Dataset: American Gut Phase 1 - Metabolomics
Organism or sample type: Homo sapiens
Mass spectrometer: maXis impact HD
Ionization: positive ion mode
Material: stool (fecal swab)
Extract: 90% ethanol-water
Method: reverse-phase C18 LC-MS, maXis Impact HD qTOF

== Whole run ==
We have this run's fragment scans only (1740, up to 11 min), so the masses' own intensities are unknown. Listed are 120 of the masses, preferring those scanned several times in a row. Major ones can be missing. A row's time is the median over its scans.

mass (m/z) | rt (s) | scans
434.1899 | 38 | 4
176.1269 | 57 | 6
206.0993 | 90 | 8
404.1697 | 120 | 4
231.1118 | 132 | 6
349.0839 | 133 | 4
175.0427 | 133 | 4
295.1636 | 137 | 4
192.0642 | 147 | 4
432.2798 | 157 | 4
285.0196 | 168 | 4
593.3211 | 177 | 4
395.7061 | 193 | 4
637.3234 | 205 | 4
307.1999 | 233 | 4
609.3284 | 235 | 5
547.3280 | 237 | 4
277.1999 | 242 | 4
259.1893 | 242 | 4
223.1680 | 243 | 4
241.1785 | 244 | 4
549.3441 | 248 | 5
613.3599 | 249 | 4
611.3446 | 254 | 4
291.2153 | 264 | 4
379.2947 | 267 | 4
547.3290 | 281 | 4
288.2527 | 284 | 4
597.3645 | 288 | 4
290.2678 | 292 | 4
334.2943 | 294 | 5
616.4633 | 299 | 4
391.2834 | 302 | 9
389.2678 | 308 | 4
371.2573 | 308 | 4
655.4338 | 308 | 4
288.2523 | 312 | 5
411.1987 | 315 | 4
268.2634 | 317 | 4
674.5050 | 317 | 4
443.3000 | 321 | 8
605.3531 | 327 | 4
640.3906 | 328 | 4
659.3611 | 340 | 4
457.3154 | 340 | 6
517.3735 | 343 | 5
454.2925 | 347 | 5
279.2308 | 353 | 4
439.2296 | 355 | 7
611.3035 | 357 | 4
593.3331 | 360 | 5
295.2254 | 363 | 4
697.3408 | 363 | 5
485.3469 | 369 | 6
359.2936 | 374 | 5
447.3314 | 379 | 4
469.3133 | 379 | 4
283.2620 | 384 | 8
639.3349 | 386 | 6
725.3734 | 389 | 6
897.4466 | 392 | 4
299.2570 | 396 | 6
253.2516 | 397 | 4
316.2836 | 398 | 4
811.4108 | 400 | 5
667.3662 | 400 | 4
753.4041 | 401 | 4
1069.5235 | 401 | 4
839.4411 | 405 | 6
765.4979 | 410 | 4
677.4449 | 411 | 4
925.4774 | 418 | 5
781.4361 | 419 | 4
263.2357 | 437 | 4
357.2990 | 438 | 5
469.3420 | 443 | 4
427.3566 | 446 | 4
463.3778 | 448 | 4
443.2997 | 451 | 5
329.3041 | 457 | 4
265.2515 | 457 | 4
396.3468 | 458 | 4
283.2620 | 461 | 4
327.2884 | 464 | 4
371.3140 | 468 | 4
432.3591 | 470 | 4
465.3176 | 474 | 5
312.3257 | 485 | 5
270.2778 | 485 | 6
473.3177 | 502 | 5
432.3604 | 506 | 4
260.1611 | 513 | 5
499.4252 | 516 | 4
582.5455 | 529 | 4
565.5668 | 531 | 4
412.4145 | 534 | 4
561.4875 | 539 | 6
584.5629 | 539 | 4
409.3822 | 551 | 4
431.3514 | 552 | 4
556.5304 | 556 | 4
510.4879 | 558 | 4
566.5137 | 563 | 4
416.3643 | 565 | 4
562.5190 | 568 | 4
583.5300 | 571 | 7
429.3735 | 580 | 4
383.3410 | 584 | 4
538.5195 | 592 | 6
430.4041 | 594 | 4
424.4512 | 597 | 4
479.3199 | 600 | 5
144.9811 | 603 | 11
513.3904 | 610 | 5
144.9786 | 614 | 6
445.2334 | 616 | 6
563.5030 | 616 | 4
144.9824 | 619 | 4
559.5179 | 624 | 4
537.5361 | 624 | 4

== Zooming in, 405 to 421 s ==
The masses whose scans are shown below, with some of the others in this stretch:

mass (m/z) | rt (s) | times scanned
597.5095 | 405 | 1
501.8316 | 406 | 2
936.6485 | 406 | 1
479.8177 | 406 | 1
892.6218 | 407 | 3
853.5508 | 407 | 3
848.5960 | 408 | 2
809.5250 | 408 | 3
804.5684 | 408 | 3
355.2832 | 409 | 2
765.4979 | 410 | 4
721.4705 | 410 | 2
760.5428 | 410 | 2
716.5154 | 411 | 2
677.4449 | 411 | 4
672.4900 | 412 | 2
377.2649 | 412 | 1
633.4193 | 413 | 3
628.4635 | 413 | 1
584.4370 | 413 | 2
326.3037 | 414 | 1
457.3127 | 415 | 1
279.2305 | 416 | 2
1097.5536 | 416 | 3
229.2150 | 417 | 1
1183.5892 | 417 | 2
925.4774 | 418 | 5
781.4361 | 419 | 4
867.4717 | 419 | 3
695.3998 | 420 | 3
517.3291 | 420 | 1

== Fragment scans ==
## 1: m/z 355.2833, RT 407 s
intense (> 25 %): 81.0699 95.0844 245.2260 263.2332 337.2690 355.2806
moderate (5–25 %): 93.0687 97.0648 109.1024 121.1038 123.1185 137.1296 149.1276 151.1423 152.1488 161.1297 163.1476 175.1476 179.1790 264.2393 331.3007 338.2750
Level 3: C21H38O4 | [M+H]+ | MG 18:2 or isomer. Double-bond position and branching are not determined.
Peak assignments:
  81.0699: C6H9+
  93.0687: C7H9+
  95.0844: C7H11+
  97.0648: C6H9O+
  163.1476: C12H19+
  175.1476: C13H19+
  179.1790: C13H23+
  245.2260: C18H29+
  263.2332: C18H31O+ (C3H8O3 lost)
  337.2690: C21H37O3+ (H2O lost)
  355.2806: C21H39O4+ (precursor)

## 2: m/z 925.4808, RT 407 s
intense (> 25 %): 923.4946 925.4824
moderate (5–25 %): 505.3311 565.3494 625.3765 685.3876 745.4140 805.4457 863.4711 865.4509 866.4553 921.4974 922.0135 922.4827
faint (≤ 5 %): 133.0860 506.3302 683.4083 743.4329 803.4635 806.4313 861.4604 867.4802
Precursor loses C2H4O2 to 865.4509, CH2O2 + H2O to 861.4604, C6H12O6 to 745.4140.

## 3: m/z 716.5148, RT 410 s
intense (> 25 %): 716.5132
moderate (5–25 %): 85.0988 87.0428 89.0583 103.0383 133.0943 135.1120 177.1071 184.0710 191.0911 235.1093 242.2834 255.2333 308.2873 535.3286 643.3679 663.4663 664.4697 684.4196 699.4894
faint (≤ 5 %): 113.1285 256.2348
Precursor loses NH3 to 699.4894. Low-mass fragments fit 103.0383 C4H7O3+, 89.0583 C4H9O2+, 87.0428 C4H7O2+.

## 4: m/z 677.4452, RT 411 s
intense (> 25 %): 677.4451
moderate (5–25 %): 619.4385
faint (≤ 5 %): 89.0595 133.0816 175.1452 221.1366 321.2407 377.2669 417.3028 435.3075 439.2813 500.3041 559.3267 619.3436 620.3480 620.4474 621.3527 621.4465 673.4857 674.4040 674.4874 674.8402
Tentative composition C33H66NaO12+. Another ion of the same compound would help confirm this.

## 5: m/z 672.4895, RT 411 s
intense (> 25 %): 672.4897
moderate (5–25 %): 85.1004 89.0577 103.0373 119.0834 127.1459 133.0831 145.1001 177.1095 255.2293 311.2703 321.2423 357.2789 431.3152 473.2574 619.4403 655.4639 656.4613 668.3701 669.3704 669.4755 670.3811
Tentative composition C33H70NO12+. A better scan would help confirm this.
Peak assignments:
  85.1004: C6H13+
  103.0373: C4H7O3+
  119.0834: C9H11+
  127.1459: C9H19+
  145.1001: C11H13+
  177.1095: C8H17O4+
  255.2293: C16H31O2+
  311.2703: C23H35+
  357.2789: C24H37O2+
  473.2574: C20H41O12+
  619.4403: C33H63O10+ (2 H2O + NH3 lost)
  672.4897: C33H70NO12+ (precursor)

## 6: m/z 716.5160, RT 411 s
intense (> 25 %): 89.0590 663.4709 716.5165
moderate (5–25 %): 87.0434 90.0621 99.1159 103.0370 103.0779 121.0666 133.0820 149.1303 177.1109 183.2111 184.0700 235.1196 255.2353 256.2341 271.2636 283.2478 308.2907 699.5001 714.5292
Low-mass fragments fit 103.0370 C4H7O3+, 99.1159 C7H15+, 89.0590 C4H9O2+, 87.0434 C4H7O2+.

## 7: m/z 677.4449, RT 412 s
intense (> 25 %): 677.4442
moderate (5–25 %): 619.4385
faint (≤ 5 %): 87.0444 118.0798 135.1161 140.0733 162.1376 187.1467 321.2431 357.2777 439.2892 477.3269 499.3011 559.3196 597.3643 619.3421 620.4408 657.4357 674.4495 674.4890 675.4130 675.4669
Tentative composition C33H66NaO12+. Another ion of the same compound would help confirm this.

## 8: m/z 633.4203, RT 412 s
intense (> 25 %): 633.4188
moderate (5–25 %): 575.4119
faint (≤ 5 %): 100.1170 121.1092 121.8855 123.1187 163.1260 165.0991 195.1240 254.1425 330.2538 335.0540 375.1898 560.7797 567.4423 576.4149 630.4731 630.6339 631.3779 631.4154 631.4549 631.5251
Tentatively CCCCCCCCCCCCCOCCOCCOCCOCCOCCOCCOCCOCCOCC(=O)O or a related isomer (C31H62O11, [M+Na]+). A better scan would help confirm this.

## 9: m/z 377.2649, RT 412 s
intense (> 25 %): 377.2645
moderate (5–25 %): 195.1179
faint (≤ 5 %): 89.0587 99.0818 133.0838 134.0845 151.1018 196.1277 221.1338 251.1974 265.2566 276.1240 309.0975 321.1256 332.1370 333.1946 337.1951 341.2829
Comes out with scan 1, and the two masses fit one molecule, C21H38O4, as [M+H]+ there and [M+Na]+ here. So this ion is probably C21H38NaO4+.

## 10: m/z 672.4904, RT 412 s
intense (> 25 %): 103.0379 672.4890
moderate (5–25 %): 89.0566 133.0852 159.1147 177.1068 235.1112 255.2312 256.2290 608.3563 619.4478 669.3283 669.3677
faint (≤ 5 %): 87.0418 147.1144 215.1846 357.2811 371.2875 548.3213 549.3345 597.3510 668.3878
Tentative composition C33H70NO12+. A better scan would help confirm this.

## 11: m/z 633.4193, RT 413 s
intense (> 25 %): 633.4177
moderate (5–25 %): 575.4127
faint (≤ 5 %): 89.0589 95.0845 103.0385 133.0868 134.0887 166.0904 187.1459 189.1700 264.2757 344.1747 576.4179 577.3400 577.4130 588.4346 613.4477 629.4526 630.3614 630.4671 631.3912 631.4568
[M+Na]+ of C31H62O11; probably CCCCCCCCCCCCCOCCOCCOCCOCCOCCOCCOCCOCCOCC(=O)O or a near isomer. A better scan would help confirm this.
Peak assignments:
  89.0589: C4H9O2+
  95.0845: C7H11+
  103.0385: C4H7O3+
  187.1459: C14H19+
  633.4177: C31H62NaO11+ (precursor)

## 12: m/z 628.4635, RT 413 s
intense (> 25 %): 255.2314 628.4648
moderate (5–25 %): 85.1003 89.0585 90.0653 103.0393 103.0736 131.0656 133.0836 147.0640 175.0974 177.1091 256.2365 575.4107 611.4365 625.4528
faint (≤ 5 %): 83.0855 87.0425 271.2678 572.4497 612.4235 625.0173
Elutes with scan 11, and together they fit one molecule, C31H62O11, as [M+Na]+ there and [M+NH4]+ here. From this scan alone: Precursor loses NH3 to 611.4365. Low-mass fragments fit 89.0585 C4H9O2+, 87.0425 C4H7O2+, 85.1003 C6H13+, 83.0855 C6H11+.

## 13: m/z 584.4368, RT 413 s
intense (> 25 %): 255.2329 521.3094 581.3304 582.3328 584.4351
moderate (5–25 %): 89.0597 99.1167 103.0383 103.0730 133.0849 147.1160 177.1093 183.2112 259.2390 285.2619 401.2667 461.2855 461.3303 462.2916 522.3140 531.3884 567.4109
Composition C29H62NO10+; not identified further. A better scan would help confirm this. Some main peaks are unassigned, so the spectrum may be mixed.

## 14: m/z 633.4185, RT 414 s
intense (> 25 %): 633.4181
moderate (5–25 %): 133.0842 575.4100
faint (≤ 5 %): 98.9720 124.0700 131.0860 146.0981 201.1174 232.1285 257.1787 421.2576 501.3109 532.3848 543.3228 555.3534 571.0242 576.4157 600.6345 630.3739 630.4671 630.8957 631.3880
Tentative composition C31H62NaO11+. A better scan would help confirm this.

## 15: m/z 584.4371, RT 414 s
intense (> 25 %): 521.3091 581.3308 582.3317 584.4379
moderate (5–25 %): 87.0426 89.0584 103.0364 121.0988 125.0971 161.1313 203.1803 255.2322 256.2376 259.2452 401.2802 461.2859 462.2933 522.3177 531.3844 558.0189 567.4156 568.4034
Low-mass fragments fit 161.1313 C12H17+, 89.0584 C4H9O2+, 87.0426 C4H7O2+.

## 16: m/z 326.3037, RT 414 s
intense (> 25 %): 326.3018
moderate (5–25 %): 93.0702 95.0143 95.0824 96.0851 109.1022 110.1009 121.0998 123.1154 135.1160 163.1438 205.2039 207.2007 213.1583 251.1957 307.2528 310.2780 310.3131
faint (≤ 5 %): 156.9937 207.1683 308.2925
Composition C20H40NO2+; not identified further.

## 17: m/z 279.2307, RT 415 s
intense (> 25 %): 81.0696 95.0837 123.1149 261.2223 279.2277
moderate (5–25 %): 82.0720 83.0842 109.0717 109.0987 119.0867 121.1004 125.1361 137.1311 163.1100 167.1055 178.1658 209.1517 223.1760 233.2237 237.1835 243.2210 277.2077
Composition C18H31O2+; not identified further.
Peak assignments:
  81.0696: C6H9+
  83.0842: C6H11+
  95.0837: C7H11+
  121.1004: C9H13+
  123.1149: C9H15+
  137.1311: C10H17+
  163.1100: C11H15O+
  167.1055: C10H15O2+
  209.1517: C13H21O2+ (C5H10 lost)
  233.2237: C17H29+ (CH2O2 lost)
  237.1835: C15H25O2+ (C3H6 lost)
  279.2277: C18H31O2+ (precursor)

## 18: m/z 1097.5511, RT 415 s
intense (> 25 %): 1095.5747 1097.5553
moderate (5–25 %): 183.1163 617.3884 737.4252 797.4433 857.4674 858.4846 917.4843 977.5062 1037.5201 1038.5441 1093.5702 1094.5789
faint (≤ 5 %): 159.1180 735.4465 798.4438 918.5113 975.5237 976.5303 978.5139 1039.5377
Precursor loses C2H4O2 to 1037.5201, C6H12O6 to 917.4843.

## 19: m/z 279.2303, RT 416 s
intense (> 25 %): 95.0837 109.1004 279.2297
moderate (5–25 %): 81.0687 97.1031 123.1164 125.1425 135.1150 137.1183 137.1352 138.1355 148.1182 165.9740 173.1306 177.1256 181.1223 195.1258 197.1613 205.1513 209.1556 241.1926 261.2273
Composition C18H31O2+; not identified further.

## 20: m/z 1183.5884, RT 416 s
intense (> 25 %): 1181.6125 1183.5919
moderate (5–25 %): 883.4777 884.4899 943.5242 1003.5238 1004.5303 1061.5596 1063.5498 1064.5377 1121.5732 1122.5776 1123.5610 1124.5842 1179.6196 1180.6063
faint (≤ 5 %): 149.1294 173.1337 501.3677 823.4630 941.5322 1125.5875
Precursor loses C2H4O2 to 1123.5610, C6H12O6 to 1003.5238.

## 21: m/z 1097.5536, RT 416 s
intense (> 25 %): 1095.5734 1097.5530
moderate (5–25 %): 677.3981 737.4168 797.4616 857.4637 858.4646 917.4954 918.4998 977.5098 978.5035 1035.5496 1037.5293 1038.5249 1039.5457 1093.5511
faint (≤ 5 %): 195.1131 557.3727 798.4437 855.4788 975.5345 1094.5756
Precursor loses C2H4O2 to 1037.5293.

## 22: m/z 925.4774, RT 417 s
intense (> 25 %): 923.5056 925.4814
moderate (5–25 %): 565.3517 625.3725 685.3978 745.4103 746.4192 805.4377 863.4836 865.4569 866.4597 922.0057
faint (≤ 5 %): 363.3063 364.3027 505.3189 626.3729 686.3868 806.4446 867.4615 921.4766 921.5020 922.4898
Precursor loses C2H4O2 to 865.4569, C6H12O6 to 745.4103.

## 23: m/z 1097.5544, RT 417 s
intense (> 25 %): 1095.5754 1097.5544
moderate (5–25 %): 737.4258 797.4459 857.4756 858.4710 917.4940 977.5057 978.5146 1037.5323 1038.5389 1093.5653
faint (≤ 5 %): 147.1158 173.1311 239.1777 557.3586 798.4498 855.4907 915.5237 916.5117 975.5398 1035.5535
Precursor loses C2H4O2 to 1037.5323, C6H12O6 to 917.4940. Low-mass fragments fit 173.1311 C13H17+, 147.1158 C11H15+.

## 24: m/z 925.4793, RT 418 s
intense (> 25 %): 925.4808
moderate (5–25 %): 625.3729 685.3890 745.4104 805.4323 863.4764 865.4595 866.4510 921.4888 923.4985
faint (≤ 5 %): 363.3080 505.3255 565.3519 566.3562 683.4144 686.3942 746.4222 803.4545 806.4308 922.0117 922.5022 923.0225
Precursor loses C2H4O2 to 865.4595, C6H12O6 to 745.4104.

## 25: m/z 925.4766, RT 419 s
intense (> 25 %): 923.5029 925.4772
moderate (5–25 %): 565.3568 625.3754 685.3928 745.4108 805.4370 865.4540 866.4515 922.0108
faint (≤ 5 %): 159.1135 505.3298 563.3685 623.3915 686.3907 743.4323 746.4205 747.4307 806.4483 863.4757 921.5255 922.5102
Tentative composition C45H74NaO18+. A better scan would help confirm this.
Peak assignments:
  565.3568: C28H53O11+
  805.4370: C43H65O14+
  863.4757: C44H72NaO15+ (CH2O3 lost)
  925.4772: C45H74NaO18+ (precursor)

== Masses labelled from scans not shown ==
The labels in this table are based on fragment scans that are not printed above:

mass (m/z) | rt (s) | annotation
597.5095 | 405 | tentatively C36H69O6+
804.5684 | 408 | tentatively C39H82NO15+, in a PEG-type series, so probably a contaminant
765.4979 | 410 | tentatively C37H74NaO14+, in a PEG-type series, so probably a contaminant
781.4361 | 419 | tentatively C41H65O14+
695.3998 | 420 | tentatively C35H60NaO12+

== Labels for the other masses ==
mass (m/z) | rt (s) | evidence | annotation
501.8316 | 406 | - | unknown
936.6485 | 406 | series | likely an ethoxylated polymer, in a series 44.026 Da apart in neutral mass
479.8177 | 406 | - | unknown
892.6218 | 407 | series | likely an ethoxylated polymer, in a series 44.026 Da apart in neutral mass
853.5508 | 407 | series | likely an ethoxylated polymer, in a series 44.026 Da apart in neutral mass
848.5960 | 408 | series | likely an ethoxylated polymer, in a series 44.026 Da apart in neutral mass
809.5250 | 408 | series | likely an ethoxylated polymer, in a series 44.026 Da apart in neutral mass
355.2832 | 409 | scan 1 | tentatively MG 18:2 or an isomer, C21H38O4 [M+H]+
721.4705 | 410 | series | likely an ethoxylated polymer, in a series 44.026 Da apart in neutral mass
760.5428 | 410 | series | likely an ethoxylated polymer, in a series 44.026 Da apart in neutral mass
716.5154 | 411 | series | likely an ethoxylated polymer, in a series 44.026 Da apart in neutral mass
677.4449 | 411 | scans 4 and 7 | tentatively C33H66NaO12+, in a PEG-type series, so probably a contaminant
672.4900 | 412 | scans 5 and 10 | tentatively C33H70NO12+, in a PEG-type series, so probably a contaminant
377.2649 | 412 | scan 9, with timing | probably [M+Na]+ of the molecule that gives 355.2832 (tentatively MG 18:2 or an isomer)
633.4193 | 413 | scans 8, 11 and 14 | likely CCCCCCCCCCCCCOCCOCCOCCOCCOCCOCCOCCOCCOCC(=O)O or an isomer, C31H62O11 [M+Na]+, usually a lab contaminant
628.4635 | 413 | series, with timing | probably [M+NH4]+ of the molecule that gives 633.4193 (C31H62O11), usually a lab contaminant
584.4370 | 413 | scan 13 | probably C29H62NO10+ (the spectrum may be mixed), in a PEG-type series, so probably a contaminant
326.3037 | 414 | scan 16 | probably C20H40NO2+
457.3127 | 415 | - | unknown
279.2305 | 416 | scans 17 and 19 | C18H31O2+
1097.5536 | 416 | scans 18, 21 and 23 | unknown
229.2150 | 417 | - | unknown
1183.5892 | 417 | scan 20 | unknown
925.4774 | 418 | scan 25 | tentatively C45H74NaO18+
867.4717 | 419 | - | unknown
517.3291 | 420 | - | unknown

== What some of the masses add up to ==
- At 409 s, 2 masses probably come from one molecule, tentatively MG 18:2 or an isomer (C21H38O4): 355.2832 [M+H]+ and 377.2649 [M+Na]+.
- At 413 s, 2 masses probably come from one molecule, likely CCCCCCCCCCCCCOCCOCCOCCOCCOCCOCCOCCOCCOCC(=O)O or an isomer (C31H62O11), usually a lab contaminant: 633.4193 [M+Na]+ and 628.4635 [M+NH4]+.